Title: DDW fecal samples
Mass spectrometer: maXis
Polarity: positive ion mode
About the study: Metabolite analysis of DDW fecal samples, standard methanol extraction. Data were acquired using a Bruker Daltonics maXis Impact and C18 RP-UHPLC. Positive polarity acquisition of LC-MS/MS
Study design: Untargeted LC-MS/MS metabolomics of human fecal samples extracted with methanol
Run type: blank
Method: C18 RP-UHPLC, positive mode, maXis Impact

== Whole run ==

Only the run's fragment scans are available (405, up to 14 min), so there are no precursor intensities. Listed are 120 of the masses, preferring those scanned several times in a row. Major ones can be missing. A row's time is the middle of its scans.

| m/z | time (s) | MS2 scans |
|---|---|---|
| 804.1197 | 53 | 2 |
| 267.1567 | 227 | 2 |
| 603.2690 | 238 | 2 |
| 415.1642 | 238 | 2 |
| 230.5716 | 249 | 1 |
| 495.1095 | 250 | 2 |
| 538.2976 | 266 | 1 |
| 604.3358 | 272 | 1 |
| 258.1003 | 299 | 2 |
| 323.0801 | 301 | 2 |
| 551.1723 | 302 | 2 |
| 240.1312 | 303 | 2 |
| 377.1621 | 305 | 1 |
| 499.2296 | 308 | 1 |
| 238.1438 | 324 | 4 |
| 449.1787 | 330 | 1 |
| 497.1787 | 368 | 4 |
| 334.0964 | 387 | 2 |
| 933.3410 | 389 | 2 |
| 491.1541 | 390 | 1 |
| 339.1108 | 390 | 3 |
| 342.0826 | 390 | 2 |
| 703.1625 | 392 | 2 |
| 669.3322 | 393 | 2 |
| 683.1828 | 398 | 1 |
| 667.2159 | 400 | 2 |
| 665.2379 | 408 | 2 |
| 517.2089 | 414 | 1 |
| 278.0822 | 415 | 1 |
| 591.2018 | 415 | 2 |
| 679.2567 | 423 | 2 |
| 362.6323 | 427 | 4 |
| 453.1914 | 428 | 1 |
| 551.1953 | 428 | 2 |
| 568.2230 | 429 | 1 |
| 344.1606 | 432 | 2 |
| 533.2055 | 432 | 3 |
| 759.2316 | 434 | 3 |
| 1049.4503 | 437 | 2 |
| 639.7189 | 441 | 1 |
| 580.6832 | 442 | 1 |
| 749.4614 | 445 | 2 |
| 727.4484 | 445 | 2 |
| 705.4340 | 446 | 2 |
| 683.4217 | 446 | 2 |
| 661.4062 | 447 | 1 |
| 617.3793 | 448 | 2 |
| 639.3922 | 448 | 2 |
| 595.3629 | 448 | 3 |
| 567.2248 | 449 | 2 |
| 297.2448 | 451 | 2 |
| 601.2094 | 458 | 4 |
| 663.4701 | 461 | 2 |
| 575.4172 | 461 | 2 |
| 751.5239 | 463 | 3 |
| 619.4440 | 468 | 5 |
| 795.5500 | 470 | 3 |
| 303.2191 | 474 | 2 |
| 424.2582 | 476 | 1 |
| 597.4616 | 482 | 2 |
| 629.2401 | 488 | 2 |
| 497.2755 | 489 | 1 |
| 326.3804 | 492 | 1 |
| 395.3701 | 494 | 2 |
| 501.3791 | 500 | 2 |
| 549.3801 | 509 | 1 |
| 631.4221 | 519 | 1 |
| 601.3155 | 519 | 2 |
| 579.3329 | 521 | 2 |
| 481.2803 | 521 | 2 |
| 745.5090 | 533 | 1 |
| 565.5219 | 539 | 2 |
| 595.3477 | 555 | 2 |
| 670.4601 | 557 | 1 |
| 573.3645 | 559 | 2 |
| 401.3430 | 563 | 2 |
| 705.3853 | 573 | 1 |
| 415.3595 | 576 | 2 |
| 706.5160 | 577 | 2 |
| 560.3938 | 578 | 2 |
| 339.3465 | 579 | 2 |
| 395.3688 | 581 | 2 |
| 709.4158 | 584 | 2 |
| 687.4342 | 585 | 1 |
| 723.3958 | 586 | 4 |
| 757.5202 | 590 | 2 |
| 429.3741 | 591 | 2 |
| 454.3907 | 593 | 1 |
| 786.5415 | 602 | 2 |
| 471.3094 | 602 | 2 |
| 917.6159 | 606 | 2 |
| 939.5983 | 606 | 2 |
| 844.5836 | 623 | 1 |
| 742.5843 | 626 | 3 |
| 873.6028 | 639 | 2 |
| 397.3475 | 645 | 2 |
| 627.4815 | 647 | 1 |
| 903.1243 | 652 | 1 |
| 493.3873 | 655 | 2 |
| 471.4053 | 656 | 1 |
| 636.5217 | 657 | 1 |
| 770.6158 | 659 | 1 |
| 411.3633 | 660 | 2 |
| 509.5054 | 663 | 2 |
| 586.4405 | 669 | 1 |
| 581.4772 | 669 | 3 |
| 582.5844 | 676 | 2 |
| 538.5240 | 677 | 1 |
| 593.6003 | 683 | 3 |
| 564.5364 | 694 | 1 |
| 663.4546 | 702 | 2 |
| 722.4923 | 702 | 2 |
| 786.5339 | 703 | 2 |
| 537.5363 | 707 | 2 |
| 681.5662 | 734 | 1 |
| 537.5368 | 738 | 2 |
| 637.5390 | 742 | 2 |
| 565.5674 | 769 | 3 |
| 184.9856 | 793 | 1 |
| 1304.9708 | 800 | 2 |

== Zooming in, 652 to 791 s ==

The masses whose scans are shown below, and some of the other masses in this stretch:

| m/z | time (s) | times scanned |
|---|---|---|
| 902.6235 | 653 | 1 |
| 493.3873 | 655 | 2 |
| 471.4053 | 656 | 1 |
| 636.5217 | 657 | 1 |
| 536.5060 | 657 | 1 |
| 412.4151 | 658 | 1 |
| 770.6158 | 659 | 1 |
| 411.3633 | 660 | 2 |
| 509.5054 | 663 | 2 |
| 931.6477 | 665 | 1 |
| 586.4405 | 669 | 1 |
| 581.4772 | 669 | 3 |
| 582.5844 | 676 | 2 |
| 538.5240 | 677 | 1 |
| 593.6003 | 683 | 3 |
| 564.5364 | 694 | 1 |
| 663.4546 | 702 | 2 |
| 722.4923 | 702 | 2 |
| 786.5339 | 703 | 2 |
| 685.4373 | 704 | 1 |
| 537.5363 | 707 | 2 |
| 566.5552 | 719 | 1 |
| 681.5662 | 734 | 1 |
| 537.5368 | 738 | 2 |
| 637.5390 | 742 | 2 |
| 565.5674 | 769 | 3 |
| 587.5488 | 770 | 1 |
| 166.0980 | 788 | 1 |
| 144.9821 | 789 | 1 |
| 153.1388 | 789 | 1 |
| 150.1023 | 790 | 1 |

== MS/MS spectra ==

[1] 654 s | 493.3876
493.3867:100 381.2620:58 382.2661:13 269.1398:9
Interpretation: Ion C28H54NaO5+, likely [M+Na]+ of C28H54O5; structure open. Estimated probability 0.84.
Annotated peaks:
381.2620 C20H38NaO5+
493.3867 C28H54NaO5+ (precursor)
Structure candidates for C28H54O5 [M+Na]+, most likely first:
2-ethylhexyl 6-[6-(2-ethylhexoxy)-6-oxohexoxy]hexanoate, CCCCC(CC)COC(=O)CCCCCOCCCCCC(=O)OCC(CC)CCCC 21%
CCCCC(CC)COC(=O)CC(OCC(CC)CCCC)C(=O)OCC(CC)CCCC (in silico) 3%
not listed 76%

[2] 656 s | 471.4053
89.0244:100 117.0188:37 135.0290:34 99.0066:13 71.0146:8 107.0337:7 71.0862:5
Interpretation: Elutes with scan 1, and together they fit one molecule, C28H54O5, as [M+Na]+ there and [M+H]+ here. That would make the ion C28H55O5+.
Annotated peaks:
71.0862 C5H11+
89.0244 C3H5O3+
99.0066 C4H3O3+
107.0337 C3H7O4+
117.0188 C4H5O4+
135.0290 C4H7O5+

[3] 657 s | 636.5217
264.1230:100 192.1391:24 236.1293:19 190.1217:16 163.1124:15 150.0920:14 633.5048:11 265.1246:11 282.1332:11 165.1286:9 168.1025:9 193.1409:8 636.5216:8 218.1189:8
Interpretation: Fragments with one fitting formula: 165.1286 C11H17O+, 163.1124 C11H15O+, 150.0920 C9H12NO+.

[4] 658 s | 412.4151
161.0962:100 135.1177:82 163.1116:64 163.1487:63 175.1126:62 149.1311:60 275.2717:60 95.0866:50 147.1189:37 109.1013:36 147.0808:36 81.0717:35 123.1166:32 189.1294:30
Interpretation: Ranked ion formulas (unconfirmed): C26H54NO2+, score 0.53. If right, neutral C26H53NO2, [M+H]+. Assuming C26H54NO2+: assigned ions: 163.1487 C12H19+, 135.1177 C10H15+, 123.1166 C9H15+, 109.1013 C8H13+, 95.0866 C7H11+.

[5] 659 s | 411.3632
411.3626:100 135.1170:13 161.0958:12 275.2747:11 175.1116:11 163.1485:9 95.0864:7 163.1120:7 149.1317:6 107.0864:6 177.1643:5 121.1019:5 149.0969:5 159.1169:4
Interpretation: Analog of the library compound (CC(C)CCCC(C)C1CCC2C3=CC=C4CC(=O)CCC4(C)C3CCC21C); mass difference +28.0313, +C2H4. Likely C29H46O, observed as [M+H]+.
Annotated peaks:
95.0864 C7H11+
107.0864 C8H11+
121.1019 C9H13+
135.1170 C10H15+
149.0969 C10H13O+
149.1317 C11H17+
159.1169 C12H15+
161.0958 C11H13O+
163.1120 C11H15O+
163.1485 C12H19+
175.1116 C12H15O+
177.1643 C13H21+
275.2747 C20H35+
411.3626 C29H47O+ (precursor)

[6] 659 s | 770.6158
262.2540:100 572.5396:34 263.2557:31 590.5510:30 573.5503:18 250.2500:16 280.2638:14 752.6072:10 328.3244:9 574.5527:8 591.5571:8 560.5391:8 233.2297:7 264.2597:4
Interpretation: Lipid HexCer 38:2;O3 (C44H83NO9, [M+H]+); chains and positions are not fixed. Estimated probability 0.99.
Annotated peaks:
262.2540 C18H32N+
280.2638 C18H34NO+
560.5391 C37H70NO2+
572.5396 C38H70NO2+
573.5503 C38H71NO2+•
590.5510 C38H72NO3+
752.6072 C44H82NO8+ loss of H2O

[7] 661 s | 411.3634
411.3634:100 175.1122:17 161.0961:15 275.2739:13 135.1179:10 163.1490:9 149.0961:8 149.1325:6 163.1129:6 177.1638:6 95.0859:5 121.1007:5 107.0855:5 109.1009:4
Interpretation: Level 3: related to the [M+H]+ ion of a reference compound, CC(C)CCCC(C)C1CCC2C3=CC=C4CC(=O)CCC4(C)C3CCC21C, with +C2H4 (+28.0313 Da). That gives C29H46O ([M+H]+).
Annotated peaks:
95.0859 C7H11+
107.0855 C8H11+
109.1009 C8H13+
121.1007 C9H13+
135.1179 C10H15+
149.0961 C10H13O+
149.1325 C11H17+
161.0961 C11H13O+
163.1490 C12H19+
175.1122 C12H15O+
177.1638 C13H21+
275.2739 C20H35+
411.3634 C29H47O+ (precursor)

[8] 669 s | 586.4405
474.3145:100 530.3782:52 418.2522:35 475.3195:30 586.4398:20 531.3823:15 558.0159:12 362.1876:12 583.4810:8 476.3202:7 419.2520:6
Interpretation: Ion C36H61NO3P+, likely [M+H]+ of C36H60NO3P; structure open. Estimated probability 0.77. Likely class: Benzene and substituted derivatives. This scan alone may not settle the call.
Annotated peaks:
362.1876 C20H29NO3P+
418.2522 C24H37NO3P+
474.3145 C28H45NO3P+
530.3782 C32H53NO3P+ loss of C4H8
586.4398 C36H61NO3P+ (precursor)
Structure candidates for C36H60NO3P [M+H]+, most likely first:
CCCCN(CCCC)P(=O)(Oc1ccc(C(C)(C)C)cc1C(C)(C)C)Oc1ccc(C(C)(C)C)cc1C(C)(C)C (in silico) 9%
CC(C)(C)c1cc(C(C)(C)C)c(OP(N)(=O)Oc2c(C(C)(C)C)cc(C(C)(C)C)cc2C(C)(C)C)c(C(C)(C)C)c1 (in silico) 3%
not listed 88%

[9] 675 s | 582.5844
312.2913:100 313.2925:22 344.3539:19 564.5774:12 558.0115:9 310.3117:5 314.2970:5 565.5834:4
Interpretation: Ion C37H76NO3+, likely [M+H]+ of C37H75NO3; structure open. Estimated probability 0.95. Likely class: Fatty Acyls.
Annotated peaks:
310.3117 C20H40NO+
312.2913 C19H38NO2+
344.3539 C21H46NO2+
Structure candidates for C37H75NO3 [M+H]+, most likely first:
CCCCCCCCCCCCCCCCCCOCC(O)CNC(=O)CCCCCCCCCCCCCCC (in silico) 4%
N-(2,3-dihydroxypropyl)-N-octadecylhexadecanamide, CCCCCCCCCCCCCCCCCCN(CC(O)CO)C(=O)CCCCCCCCCCCCCCC 4%
CCCCCCCCCCCCCCCCCCOCC(CO)NC(=O)CCCCCCCCCCCCCCC (in silico) 3%
not listed 89%

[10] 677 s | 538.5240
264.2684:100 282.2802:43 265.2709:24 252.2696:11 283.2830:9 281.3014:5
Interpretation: C34H67NO3, seen as [M+H]+: Cer 18:1;O2/16:0. Belongs to ceramide.
Annotated peaks:
252.2696 C17H34N+
264.2684 C18H34N+
282.2802 C18H36NO+

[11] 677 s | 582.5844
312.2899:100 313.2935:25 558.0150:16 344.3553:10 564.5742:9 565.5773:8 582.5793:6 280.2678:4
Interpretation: Ion C37H76NO3+, likely [M+H]+ of C37H75NO3; structure open. Estimated probability 0.95. Likely class: Fatty Acyls.
Annotated peaks:
312.2899 C19H38NO2+
564.5742 C37H74NO2+ loss of H2O
582.5793 C37H76NO3+ (precursor)
Structure candidates for C37H75NO3 [M+H]+, most likely first:
CCCCCCCCCCCCCCCCCCOCC(O)CNC(=O)CCCCCCCCCCCCCCC (in silico) 4%
N-(2,3-dihydroxypropyl)-N-octadecylhexadecanamide, CCCCCCCCCCCCCCCCCCN(CC(O)CO)C(=O)CCCCCCCCCCCCCCC 4%
CCCCCCCCCCCCCCCCCCOCC(CO)NC(=O)CCCCCCCCCCCCCCC (in silico) 3%
not listed 89%

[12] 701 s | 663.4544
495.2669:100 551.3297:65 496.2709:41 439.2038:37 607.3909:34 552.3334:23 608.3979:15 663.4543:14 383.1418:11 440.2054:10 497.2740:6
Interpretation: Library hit: Tris(2,4-di-tert-butylphenyl)phosphate; C42H63O4P; [M+H]+; CC(C)(C)c1ccc(OP(=O)(Oc2ccc(C(C)(C)C)cc2C(C)(C)C)Oc2ccc(C(C)(C)C)cc2C(C)(C)C)c(C(C)(C)C)c1.
Annotated peaks:
383.1418 C22H24O4P+
439.2038 C26H32O4P+
495.2669 C30H40O4P+
551.3297 C34H48O4P+
607.3909 C38H56O4P+ loss of C4H8
608.3979 C38H57O4P+•
663.4543 C42H64O4P+ (precursor)

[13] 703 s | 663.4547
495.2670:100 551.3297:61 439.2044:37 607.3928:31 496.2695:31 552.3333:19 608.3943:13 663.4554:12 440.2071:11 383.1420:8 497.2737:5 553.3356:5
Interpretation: [M+H]+ of Tris(2,4-di-tert-butylphenyl)phosphate (C42H63O4P); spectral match. CC(C)(C)c1ccc(OP(=O)(Oc2ccc(C(C)(C)C)cc2C(C)(C)C)Oc2ccc(C(C)(C)C)cc2C(C)(C)C)c(C(C)(C)C)c1. Class: Organic acids and derivatives / Organic phosphoric acids and derivatives.
Annotated peaks:
383.1420 C22H24O4P+
439.2044 C26H32O4P+
495.2670 C30H40O4P+
551.3297 C34H48O4P+
607.3928 C38H56O4P+ loss of C4H8
663.4554 C42H64O4P+ (precursor)

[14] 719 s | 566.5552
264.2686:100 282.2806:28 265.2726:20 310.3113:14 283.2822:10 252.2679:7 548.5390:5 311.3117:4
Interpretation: Tentatively the lipid Cer 36:1;O2 (C36H71NO3, [M+H]+). Estimated probability 0.58.
Annotated peaks:
252.2679 C17H34N+
264.2686 C18H34N+
282.2806 C18H36NO+
310.3113 C20H40NO+
548.5390 C36H70NO2+ loss of H2O

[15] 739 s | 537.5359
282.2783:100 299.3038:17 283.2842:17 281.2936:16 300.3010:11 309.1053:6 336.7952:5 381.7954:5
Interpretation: Ion C34H69N2O2+, likely [M+H]+ of C34H68N2O2; structure open. Estimated probability 0.95. Likely class: Fatty Acyls.
Annotated peaks:
281.2936 C18H37N2+
282.2783 C18H36NO+
299.3038 C18H39N2O+
Structure candidates for C34H68N2O2 [M+H]+, most likely first:
N-[2-(hexadecanoylamino)ethyl]hexadecanamide, CCCCCCCCCCCCCCCC(=O)NCCNC(=O)CCCCCCCCCCCCCCC 54%
not listed 46%

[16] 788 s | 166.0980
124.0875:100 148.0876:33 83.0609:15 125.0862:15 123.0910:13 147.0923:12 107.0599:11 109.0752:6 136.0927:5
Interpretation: Ion C8H12N3O+, likely [M+H]+ of C8H11N3O; structure open. Estimated probability 0.94.
Annotated peaks:
83.0609 C4H7N2+ loss of C4H5NO
107.0599 C6H7N2+ loss of C2H5NO
109.0752 C6H9N2+ loss of C2H3NO
123.0910 C7H11N2+ loss of HNCO
124.0875 C6H10N3+ loss of C2H2O
148.0876 C8H10N3+ loss of H2O
Structure candidates for C8H11N3O [M+H]+, most likely first:
N-(4,6-dimethylpyrimidin-2-yl)acetamide, CC(=O)Nc1nc(C)cc(C)n1 5%
N-(2,5-dimethylpyrimidin-4-yl)acetamide, CC(=O)Nc1nc(C)ncc1C (in silico) 5%
not listed 90%

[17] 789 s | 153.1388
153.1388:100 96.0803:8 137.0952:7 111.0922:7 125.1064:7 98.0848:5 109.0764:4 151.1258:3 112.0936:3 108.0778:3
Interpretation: Composition C9H17N2+; not identified further. Estimated probability 1.00.
Annotated peaks:
96.0803 C6H10N+ loss of C3H7N
109.0764 C6H9N2+ loss of C3H8
111.0922 C6H11N2+ loss of C3H6
125.1064 C7H13N2+ loss of C2H4
153.1388 C9H17N2+ (precursor)

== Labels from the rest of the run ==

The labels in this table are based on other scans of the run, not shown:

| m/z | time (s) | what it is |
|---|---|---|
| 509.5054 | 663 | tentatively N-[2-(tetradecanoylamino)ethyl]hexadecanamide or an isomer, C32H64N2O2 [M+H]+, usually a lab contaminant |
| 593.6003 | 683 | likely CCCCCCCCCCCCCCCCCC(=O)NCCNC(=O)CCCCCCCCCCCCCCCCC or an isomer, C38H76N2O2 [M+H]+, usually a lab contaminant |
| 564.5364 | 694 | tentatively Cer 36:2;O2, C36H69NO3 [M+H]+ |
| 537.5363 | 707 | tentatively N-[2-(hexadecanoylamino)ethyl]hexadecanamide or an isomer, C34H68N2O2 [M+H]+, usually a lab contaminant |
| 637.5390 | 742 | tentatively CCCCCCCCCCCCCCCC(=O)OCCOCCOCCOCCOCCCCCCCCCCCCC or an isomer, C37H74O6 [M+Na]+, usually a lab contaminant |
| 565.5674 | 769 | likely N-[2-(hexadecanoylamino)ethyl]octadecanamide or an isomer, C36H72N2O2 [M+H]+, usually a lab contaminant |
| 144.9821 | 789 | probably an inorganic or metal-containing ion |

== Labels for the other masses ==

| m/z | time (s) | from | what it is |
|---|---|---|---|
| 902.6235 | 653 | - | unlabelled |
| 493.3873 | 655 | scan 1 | probably C28H54O5 [M+Na]+ |
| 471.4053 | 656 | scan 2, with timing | probably [M+H]+ of the molecule that gives 493.3873 (C28H54O5) |
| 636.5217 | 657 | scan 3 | unlabelled |
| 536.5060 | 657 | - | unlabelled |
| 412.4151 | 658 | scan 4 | unlabelled |
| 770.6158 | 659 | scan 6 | HexCer 38:2;O3, C44H83NO9 [M+H]+ |
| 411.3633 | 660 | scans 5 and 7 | probably C29H46O [M+H]+ |
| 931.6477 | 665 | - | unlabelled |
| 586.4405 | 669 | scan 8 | probably C36H60NO3P [M+H]+ |
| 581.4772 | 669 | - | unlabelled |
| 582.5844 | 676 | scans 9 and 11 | probably C37H75NO3 [M+H]+ |
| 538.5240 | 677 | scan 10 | putatively Cer 18:1;O2/16:0, C34H67NO3 [M+H]+ |
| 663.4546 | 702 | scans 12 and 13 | putatively Tris(2,4-di-tert-butylphenyl)phosphate, C42H63O4P [M+H]+, usually a lab contaminant |
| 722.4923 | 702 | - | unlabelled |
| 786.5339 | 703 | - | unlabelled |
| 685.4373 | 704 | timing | probably [M+Na]+ of the molecule that gives 663.4546 (putatively Tris(2,4-di-tert-butylphenyl)phosphate), usually a lab contaminant |
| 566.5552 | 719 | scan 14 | tentatively Cer 36:1;O2, C36H71NO3 [M+H]+ |
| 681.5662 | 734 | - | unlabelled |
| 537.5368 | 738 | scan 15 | probably C34H68N2O2 [M+H]+ |
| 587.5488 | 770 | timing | probably [M+Na]+ of the molecule that gives 565.5674 (likely N-[2-(hexadecanoylamino)ethyl]octadecanamide or an isomer), usually a lab contaminant |
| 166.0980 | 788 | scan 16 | probably C8H11N3O [M+H]+ |
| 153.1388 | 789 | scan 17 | C9H17N2+ |
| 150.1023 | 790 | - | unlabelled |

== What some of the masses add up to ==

- At 655 s, 2 masses probably come from one molecule, C28H54O5: 493.3873 [M+Na]+ and 471.4053 [M+H]+.
- At 702 s, 2 masses probably come from one molecule, putatively Tris(2,4-di-tert-butylphenyl)phosphate (C42H63O4P), usually a lab contaminant: 663.4546 [M+H]+ and 685.4373 [M+Na]+.
- At 769 s, 2 masses probably come from one molecule, likely N-[2-(hexadecanoylamino)ethyl]octadecanamide or an isomer (C36H72N2O2), usually a lab contaminant: 565.5674 [M+H]+ and 587.5488 [M+Na]+.